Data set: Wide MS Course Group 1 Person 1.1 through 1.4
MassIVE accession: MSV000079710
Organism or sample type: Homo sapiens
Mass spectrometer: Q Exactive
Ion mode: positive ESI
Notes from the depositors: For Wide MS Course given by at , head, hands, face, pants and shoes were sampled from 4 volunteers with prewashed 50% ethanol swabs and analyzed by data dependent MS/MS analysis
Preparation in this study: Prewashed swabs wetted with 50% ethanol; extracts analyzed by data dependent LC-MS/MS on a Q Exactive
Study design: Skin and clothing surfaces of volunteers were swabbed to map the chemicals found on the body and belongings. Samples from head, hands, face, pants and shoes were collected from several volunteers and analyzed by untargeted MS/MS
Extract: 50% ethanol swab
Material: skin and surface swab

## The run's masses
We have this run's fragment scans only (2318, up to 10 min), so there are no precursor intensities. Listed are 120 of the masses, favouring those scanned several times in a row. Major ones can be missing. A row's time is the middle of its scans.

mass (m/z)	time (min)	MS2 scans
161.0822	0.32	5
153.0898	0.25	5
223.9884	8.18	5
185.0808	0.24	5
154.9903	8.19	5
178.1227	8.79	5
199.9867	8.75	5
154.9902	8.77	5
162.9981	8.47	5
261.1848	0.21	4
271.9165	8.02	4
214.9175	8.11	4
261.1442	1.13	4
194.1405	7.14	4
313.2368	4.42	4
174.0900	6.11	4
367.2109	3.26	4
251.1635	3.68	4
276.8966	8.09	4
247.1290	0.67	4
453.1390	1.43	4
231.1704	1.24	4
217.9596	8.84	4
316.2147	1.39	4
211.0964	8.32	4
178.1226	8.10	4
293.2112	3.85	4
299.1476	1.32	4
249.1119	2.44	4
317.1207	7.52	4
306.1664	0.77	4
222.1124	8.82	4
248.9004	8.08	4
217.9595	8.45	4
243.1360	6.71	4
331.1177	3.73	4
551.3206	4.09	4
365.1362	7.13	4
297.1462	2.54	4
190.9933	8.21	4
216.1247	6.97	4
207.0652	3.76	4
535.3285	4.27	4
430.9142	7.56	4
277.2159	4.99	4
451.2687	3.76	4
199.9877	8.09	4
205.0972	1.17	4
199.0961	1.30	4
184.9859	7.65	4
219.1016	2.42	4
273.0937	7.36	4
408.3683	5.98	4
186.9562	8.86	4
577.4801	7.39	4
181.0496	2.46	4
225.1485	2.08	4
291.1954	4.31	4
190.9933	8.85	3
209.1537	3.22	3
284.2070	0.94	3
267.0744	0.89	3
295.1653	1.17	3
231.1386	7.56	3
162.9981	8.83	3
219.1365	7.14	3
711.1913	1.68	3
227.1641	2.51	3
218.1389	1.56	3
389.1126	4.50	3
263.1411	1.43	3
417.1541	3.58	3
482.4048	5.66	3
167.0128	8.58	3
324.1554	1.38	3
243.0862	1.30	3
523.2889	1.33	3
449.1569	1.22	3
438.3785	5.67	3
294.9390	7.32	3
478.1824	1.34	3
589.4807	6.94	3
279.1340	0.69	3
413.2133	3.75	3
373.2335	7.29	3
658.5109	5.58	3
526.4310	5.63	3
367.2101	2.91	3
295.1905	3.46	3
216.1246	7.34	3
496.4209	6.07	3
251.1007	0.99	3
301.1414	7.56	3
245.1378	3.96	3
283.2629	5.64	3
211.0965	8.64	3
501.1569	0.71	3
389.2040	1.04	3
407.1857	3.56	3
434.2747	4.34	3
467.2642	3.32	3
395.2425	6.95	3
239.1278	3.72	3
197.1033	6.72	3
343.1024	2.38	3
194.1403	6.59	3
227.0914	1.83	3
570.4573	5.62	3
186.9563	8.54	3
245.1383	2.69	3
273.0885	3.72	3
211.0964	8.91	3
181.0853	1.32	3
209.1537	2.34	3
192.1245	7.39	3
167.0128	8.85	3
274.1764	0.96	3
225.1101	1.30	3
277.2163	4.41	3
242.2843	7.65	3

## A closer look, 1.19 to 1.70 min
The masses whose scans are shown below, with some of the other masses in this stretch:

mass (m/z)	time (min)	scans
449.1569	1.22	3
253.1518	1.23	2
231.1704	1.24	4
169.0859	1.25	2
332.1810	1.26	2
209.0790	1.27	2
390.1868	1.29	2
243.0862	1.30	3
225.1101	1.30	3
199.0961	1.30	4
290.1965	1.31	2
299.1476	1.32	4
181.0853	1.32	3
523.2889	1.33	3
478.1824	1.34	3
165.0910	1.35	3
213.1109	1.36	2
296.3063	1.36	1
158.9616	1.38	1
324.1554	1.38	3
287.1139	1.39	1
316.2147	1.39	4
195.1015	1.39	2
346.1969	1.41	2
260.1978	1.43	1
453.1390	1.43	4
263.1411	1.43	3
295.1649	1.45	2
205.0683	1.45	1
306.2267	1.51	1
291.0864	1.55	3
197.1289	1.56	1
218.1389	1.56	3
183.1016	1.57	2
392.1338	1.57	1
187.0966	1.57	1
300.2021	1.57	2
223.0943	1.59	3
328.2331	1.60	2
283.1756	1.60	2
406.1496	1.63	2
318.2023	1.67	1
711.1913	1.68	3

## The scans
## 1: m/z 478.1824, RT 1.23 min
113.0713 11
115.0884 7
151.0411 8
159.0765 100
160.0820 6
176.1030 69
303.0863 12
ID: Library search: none. Formula: undetermined. By mass alone: 159.0765 C6H11N2O3+, 113.0713 C5H9N2O+.

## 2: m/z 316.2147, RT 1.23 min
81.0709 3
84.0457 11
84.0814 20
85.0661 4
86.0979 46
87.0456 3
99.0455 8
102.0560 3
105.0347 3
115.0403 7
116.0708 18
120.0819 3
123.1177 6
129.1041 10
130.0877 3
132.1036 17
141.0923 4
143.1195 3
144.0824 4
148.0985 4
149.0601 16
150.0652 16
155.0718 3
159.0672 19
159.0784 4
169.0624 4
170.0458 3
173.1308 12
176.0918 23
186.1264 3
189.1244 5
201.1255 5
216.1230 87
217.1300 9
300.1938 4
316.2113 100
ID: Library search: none. Formula: undetermined. By mass alone: 123.1177 C9H15+, 116.0708 C5H10NO2+, 84.0814 C5H10N+. Possible markers: 84.0814 (lysine or pipecolate immonium).

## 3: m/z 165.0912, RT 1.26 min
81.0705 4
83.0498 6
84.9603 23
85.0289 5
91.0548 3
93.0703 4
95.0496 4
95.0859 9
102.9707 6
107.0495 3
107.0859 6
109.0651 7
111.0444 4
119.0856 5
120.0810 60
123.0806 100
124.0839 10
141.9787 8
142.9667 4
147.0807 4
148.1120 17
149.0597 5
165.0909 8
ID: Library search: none. Formula: undetermined. Mass differences fit C2H2O to 123.0806. By mass alone: 123.0806 C8H11O+, 120.0810 C8H10N+, 109.0651 C7H9O+, 107.0859 C8H11+, 95.0859 C7H11+, 83.0498 C5H7O+. Possible markers: 120.0810 (phenylalanine immonium).

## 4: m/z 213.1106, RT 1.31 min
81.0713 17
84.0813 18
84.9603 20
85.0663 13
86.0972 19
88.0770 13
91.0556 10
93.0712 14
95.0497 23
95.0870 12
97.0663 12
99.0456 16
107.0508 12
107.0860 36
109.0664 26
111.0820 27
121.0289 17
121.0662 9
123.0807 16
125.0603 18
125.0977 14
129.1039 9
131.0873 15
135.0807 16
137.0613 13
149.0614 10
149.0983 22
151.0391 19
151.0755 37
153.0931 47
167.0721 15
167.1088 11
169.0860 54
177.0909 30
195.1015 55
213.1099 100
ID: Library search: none. Formula: undetermined. By mass alone: 135.0807 C9H11O+, 123.0807 C8H11O+, 84.0813 C5H10N+. Possible markers: 84.0813 (lysine or pipecolate immonium).

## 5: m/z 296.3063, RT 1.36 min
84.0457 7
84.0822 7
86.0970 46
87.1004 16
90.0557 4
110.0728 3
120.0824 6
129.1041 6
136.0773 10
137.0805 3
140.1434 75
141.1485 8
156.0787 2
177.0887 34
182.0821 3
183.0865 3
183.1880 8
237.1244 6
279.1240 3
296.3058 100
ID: Composition C18H38N3+; not identified further. A better scan would help confirm this. Estimated probability 0.92.
Peak formulas, by exact mass: 86.0970 C5H12N+; 140.1434 C9H18N+; 296.3058 C18H38N3+ precursor

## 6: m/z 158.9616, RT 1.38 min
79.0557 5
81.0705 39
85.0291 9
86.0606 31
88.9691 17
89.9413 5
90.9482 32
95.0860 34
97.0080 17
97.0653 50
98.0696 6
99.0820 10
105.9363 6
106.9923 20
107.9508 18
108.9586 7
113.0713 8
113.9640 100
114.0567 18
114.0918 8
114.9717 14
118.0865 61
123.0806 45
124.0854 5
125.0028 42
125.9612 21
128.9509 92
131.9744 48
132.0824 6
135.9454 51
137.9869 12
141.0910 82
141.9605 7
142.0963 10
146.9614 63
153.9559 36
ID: Reads as salt cluster ion. Estimated probability 0.80.

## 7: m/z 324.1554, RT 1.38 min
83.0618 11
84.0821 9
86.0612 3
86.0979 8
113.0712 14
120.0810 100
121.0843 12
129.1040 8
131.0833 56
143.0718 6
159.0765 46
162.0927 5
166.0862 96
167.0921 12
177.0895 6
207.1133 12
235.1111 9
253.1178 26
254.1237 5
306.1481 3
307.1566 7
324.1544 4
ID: [M+H]+ of C15H21N3O5; probably Ala-Ser-Phe, CC(N)C(=O)NC(CO)C(=O)NC(Cc1ccccc1)C(=O)O or a near isomer. Estimated probability 0.75.
Peak formulas, by exact mass: 113.0712 C5H9N2O+; 120.0810 C8H10N+; 159.0765 C6H11N2O3+; 166.0862 C9H12NO2+; 207.1133 C11H15N2O2+; 253.1178 C12H17N2O4+; 324.1544 C15H22N3O5+ precursor

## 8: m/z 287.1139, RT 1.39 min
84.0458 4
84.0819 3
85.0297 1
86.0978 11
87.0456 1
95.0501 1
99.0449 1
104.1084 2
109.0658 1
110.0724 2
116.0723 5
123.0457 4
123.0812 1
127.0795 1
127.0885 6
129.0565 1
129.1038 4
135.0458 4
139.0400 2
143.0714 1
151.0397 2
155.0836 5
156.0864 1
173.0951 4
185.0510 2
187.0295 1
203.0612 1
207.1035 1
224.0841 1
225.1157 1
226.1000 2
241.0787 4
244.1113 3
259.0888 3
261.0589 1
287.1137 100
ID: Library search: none. Formula: undetermined. By mass alone: 123.0812 C8H11O+, 99.0449 C5H7O2+.

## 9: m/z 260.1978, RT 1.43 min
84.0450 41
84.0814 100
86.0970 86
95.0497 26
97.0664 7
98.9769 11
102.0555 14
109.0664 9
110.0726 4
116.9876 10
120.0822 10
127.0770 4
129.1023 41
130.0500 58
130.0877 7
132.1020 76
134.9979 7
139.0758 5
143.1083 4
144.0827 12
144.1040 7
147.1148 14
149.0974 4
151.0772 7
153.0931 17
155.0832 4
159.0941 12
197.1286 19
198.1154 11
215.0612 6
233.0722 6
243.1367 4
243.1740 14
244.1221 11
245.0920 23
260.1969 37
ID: Best ion formula, uncertain: C12H26N3O3+. Estimated probability 0.55. Class: Carboxylic acids and derivatives.
Peak formulas, by exact mass: 84.0450 C4H6NO+; 84.0814 C5H10N+; 86.0970 C5H12N+; 95.0497 C6H7O+; 102.0555 C4H8NO2+; 129.1023 C6H13N2O+; 130.0500 C5H8NO3+; 132.1020 C6H14NO2+; 139.0758 C8H11O2+; 197.1286 C10H17N2O2+; 260.1969 C12H26N3O3+ precursor

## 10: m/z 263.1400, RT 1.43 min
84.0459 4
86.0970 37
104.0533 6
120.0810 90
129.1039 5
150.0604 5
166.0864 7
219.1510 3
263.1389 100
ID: Likely formula C14H18N2O3 ([M+H]+, ion C14H19N2O3+). A better scan would help confirm this. Estimated probability 0.77.
Peak formulas, by exact mass: 86.0970 C5H12N+; 120.0810 C8H10N+; 166.0864 C9H12NO2+; 263.1389 C14H19N2O3+ precursor

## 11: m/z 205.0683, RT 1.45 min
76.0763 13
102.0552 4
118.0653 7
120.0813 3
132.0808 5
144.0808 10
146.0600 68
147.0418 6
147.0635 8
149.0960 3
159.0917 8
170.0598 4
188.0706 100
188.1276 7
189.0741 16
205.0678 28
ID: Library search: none. Formula: undetermined. By mass alone: 159.0917 C10H11N2+, 144.0808 C10H10N+.

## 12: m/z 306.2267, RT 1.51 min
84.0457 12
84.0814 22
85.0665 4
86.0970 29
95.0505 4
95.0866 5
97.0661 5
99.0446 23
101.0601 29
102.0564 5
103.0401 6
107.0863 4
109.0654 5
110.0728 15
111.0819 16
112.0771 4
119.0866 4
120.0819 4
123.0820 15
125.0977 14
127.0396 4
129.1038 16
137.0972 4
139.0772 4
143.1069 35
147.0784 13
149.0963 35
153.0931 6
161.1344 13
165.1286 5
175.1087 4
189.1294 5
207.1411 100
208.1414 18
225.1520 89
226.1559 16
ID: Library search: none. Formula: undetermined. By mass alone: 143.1069 C8H15O2+, 101.0601 C5H9O2+, 99.0446 C5H7O2+, 86.0970 C5H12N+, 84.0814 C5H10N+. Possible markers: 86.0970 (leucine or isoleucine immonium), 84.0814 (lysine or pipecolate immonium).

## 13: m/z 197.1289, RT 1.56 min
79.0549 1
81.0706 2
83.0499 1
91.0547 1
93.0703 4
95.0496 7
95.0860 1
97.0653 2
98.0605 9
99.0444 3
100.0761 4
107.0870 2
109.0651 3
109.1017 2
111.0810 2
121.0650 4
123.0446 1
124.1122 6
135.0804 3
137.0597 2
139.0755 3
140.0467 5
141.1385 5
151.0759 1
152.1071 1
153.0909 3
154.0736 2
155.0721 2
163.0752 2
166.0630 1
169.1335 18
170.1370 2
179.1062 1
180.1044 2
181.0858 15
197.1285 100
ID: Best ion formula, uncertain: C10H17N2O2+. Estimated probability 0.83.
Peak formulas, by exact mass: 79.0549 C6H7+; 81.0706 C6H9+; 83.0499 C5H7O+; 91.0547 C7H7+; 93.0703 C7H9+; 95.0496 C6H7O+; 95.0860 C7H11+; 97.0653 C6H9O+; 98.0605 C5H8NO+; 99.0444 C5H7O2+; 100.0761 C5H10NO+; 109.0651 C7H9O+; 109.1017 C8H13+; 111.0810 C7H11O+; 121.0650 C8H9O+; 123.0446 C7H7O2+; 124.1122 C8H14N+; 135.0804 C9H11O+; 137.0597 C8H9O2+; 139.0755 C8H11O2+; 141.1385 C8H17N2+; 151.0759 C9H11O2+; 152.1071 C9H14NO+; 153.0909 C9H13O2+; 154.0736 C7H10N2O2+•; 169.1335 C9H17N2O+; 197.1285 C10H17N2O2+ precursor

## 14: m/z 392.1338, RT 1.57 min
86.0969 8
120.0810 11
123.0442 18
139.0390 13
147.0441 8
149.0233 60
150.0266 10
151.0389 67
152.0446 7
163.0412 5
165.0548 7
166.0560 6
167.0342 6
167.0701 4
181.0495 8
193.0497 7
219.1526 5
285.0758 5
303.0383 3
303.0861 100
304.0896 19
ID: Likely formula C19H18O8 ([M+NH4]+, ion C19H22NO8+). Estimated probability 0.88.
Peak formulas, by exact mass: 123.0442 C7H7O2+; 139.0390 C7H7O3+; 147.0441 C9H7O2+; 149.0233 C8H5O3+; 151.0389 C8H7O3+; 165.0548 C9H9O3+; 167.0342 C8H7O4+; 181.0495 C9H9O4+; 193.0497 C10H9O4+; 285.0758 C16H13O5+; 303.0861 C16H15O6+

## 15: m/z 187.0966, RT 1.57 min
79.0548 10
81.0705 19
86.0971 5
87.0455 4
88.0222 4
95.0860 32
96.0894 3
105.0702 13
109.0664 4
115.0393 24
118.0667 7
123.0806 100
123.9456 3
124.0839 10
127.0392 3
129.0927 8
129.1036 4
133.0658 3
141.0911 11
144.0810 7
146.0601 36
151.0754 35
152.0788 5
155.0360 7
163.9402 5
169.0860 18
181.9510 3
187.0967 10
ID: Likely formula C9H14O4 ([M+H]+, ion C9H15O4+). Estimated probability 0.80.
Peak formulas, by exact mass: 79.0548 C6H7+; 81.0705 C6H9+; 95.0860 C7H11+; 105.0702 C8H9+; 115.0393 C5H7O3+; 123.0806 C8H11O+; 141.0911 C8H13O2+; 151.0754 C9H11O2+; 169.0860 C9H13O3+; 187.0967 C9H15O4+ precursor

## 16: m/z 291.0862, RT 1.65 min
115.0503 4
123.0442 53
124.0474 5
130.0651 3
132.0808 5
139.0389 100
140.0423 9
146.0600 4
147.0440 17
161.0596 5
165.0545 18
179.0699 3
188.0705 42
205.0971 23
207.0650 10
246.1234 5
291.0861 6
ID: Likely epicatechin, Oc1cc(O)c2c(c1)OC(c1ccc(O)c(O)c1)C(O)C2 (C15H14O6, [M+H]+). Estimated probability 0.81.
Peak formulas, by exact mass: 123.0442 C7H7O2+; 139.0389 C7H7O3+; 147.0440 C9H7O2+; 161.0596 C10H9O2+; 165.0545 C9H9O3+; 207.0650 C11H11O4+; 291.0861 C15H15O6+ precursor
Structure candidates for C15H14O6 [M+H]+, most likely first: 0.81 epicatechin, Oc1cc(O)c2c(c1)OC(c1ccc(O)c(O)c1)C(O)C2; 0.19 not listed

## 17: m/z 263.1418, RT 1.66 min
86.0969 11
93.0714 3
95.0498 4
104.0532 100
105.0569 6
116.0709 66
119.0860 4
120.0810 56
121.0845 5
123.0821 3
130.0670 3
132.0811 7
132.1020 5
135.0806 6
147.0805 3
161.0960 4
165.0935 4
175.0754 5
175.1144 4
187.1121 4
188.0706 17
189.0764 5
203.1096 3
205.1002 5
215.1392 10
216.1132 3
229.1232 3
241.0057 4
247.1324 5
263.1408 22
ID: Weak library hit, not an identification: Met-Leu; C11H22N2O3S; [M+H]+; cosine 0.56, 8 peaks. Candidate ion formulas, none certain: C11H23N2O3S+, score 0.55. The first would be C11H22N2O3S as [M+H]+. Assuming C11H23N2O3S+: assigned product ions: 215.1392 C10H19N2O3+, 205.1002 C8H17N2O2S+, 135.0806 C9H11O+, 132.1020 C6H14NO2+, 132.0811 C9H10N+, 120.0810 C8H10N+, 116.0709 C5H10NO2+, 104.0532 C4H10NS+, 95.0498 C6H7O+, 86.0969 C5H12N+.

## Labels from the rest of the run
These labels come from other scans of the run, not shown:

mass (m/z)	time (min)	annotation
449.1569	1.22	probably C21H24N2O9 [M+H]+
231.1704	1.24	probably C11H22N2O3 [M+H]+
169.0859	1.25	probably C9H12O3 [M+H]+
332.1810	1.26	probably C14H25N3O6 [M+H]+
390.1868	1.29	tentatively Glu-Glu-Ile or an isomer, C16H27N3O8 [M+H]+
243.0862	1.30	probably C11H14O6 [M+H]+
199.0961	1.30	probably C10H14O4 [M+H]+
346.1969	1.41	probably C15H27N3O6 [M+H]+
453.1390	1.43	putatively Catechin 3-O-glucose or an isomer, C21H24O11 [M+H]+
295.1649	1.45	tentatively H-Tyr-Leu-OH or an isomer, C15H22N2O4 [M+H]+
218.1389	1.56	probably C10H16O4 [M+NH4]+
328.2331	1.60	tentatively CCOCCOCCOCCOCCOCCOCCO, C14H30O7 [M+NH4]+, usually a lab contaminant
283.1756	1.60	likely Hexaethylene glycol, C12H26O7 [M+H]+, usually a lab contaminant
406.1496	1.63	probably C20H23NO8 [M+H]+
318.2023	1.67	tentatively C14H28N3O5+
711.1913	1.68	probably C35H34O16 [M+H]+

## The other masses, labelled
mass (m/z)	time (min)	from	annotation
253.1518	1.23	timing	probably [M+Na]+ of the molecule that gives 231.1704 (C11H22N2O3)
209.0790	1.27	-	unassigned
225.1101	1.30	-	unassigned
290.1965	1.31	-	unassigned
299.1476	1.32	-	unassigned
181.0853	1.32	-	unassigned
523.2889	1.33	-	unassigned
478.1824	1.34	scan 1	unassigned
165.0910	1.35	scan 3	unassigned
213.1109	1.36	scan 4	unassigned
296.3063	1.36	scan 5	probably C18H38N3+
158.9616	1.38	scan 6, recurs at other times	probably a salt cluster ion (perhaps background, or a peak's tail)
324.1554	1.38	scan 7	likely Ala-Ser-Phe or an isomer, C15H21N3O5 [M+H]+
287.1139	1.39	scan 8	unassigned
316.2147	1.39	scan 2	unassigned
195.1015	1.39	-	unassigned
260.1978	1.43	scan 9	tentatively C12H26N3O3+
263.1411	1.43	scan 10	probably C14H18N2O3 [M+H]+
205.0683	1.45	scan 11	unassigned
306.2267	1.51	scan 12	unassigned
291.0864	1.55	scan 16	likely epicatechin, C15H14O6 [M+H]+
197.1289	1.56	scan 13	tentatively C10H17N2O2+
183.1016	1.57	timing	probably [M+H-H2O]+ of the molecule that gives 218.1389 (C10H16O4)
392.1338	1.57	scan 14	probably C19H18O8 [M+NH4]+
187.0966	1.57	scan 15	probably C9H14O4 [M+H]+
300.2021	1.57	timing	probably [M+NH4]+ of the molecule that gives 283.1756 (likely Hexaethylene glycol), usually a lab contaminant
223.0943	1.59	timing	probably [M+Na]+ of the molecule that gives 218.1389 (C10H16O4)

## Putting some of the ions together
- At 1.24 min, 2 masses probably come from one molecule, C11H22N2O3: 231.1704 [M+H]+ and 253.1518 [M+Na]+.
- At 1.56 min, 3 masses probably come from one molecule, C10H16O4: 218.1389 [M+NH4]+, 223.0943 [M+Na]+ and 183.1016 [M+H-H2O]+.
- At 1.60 min, 2 masses probably come from one molecule, likely Hexaethylene glycol (C12H26O7), usually a lab contaminant: 283.1756 [M+H]+ and 300.2021 [M+NH4]+.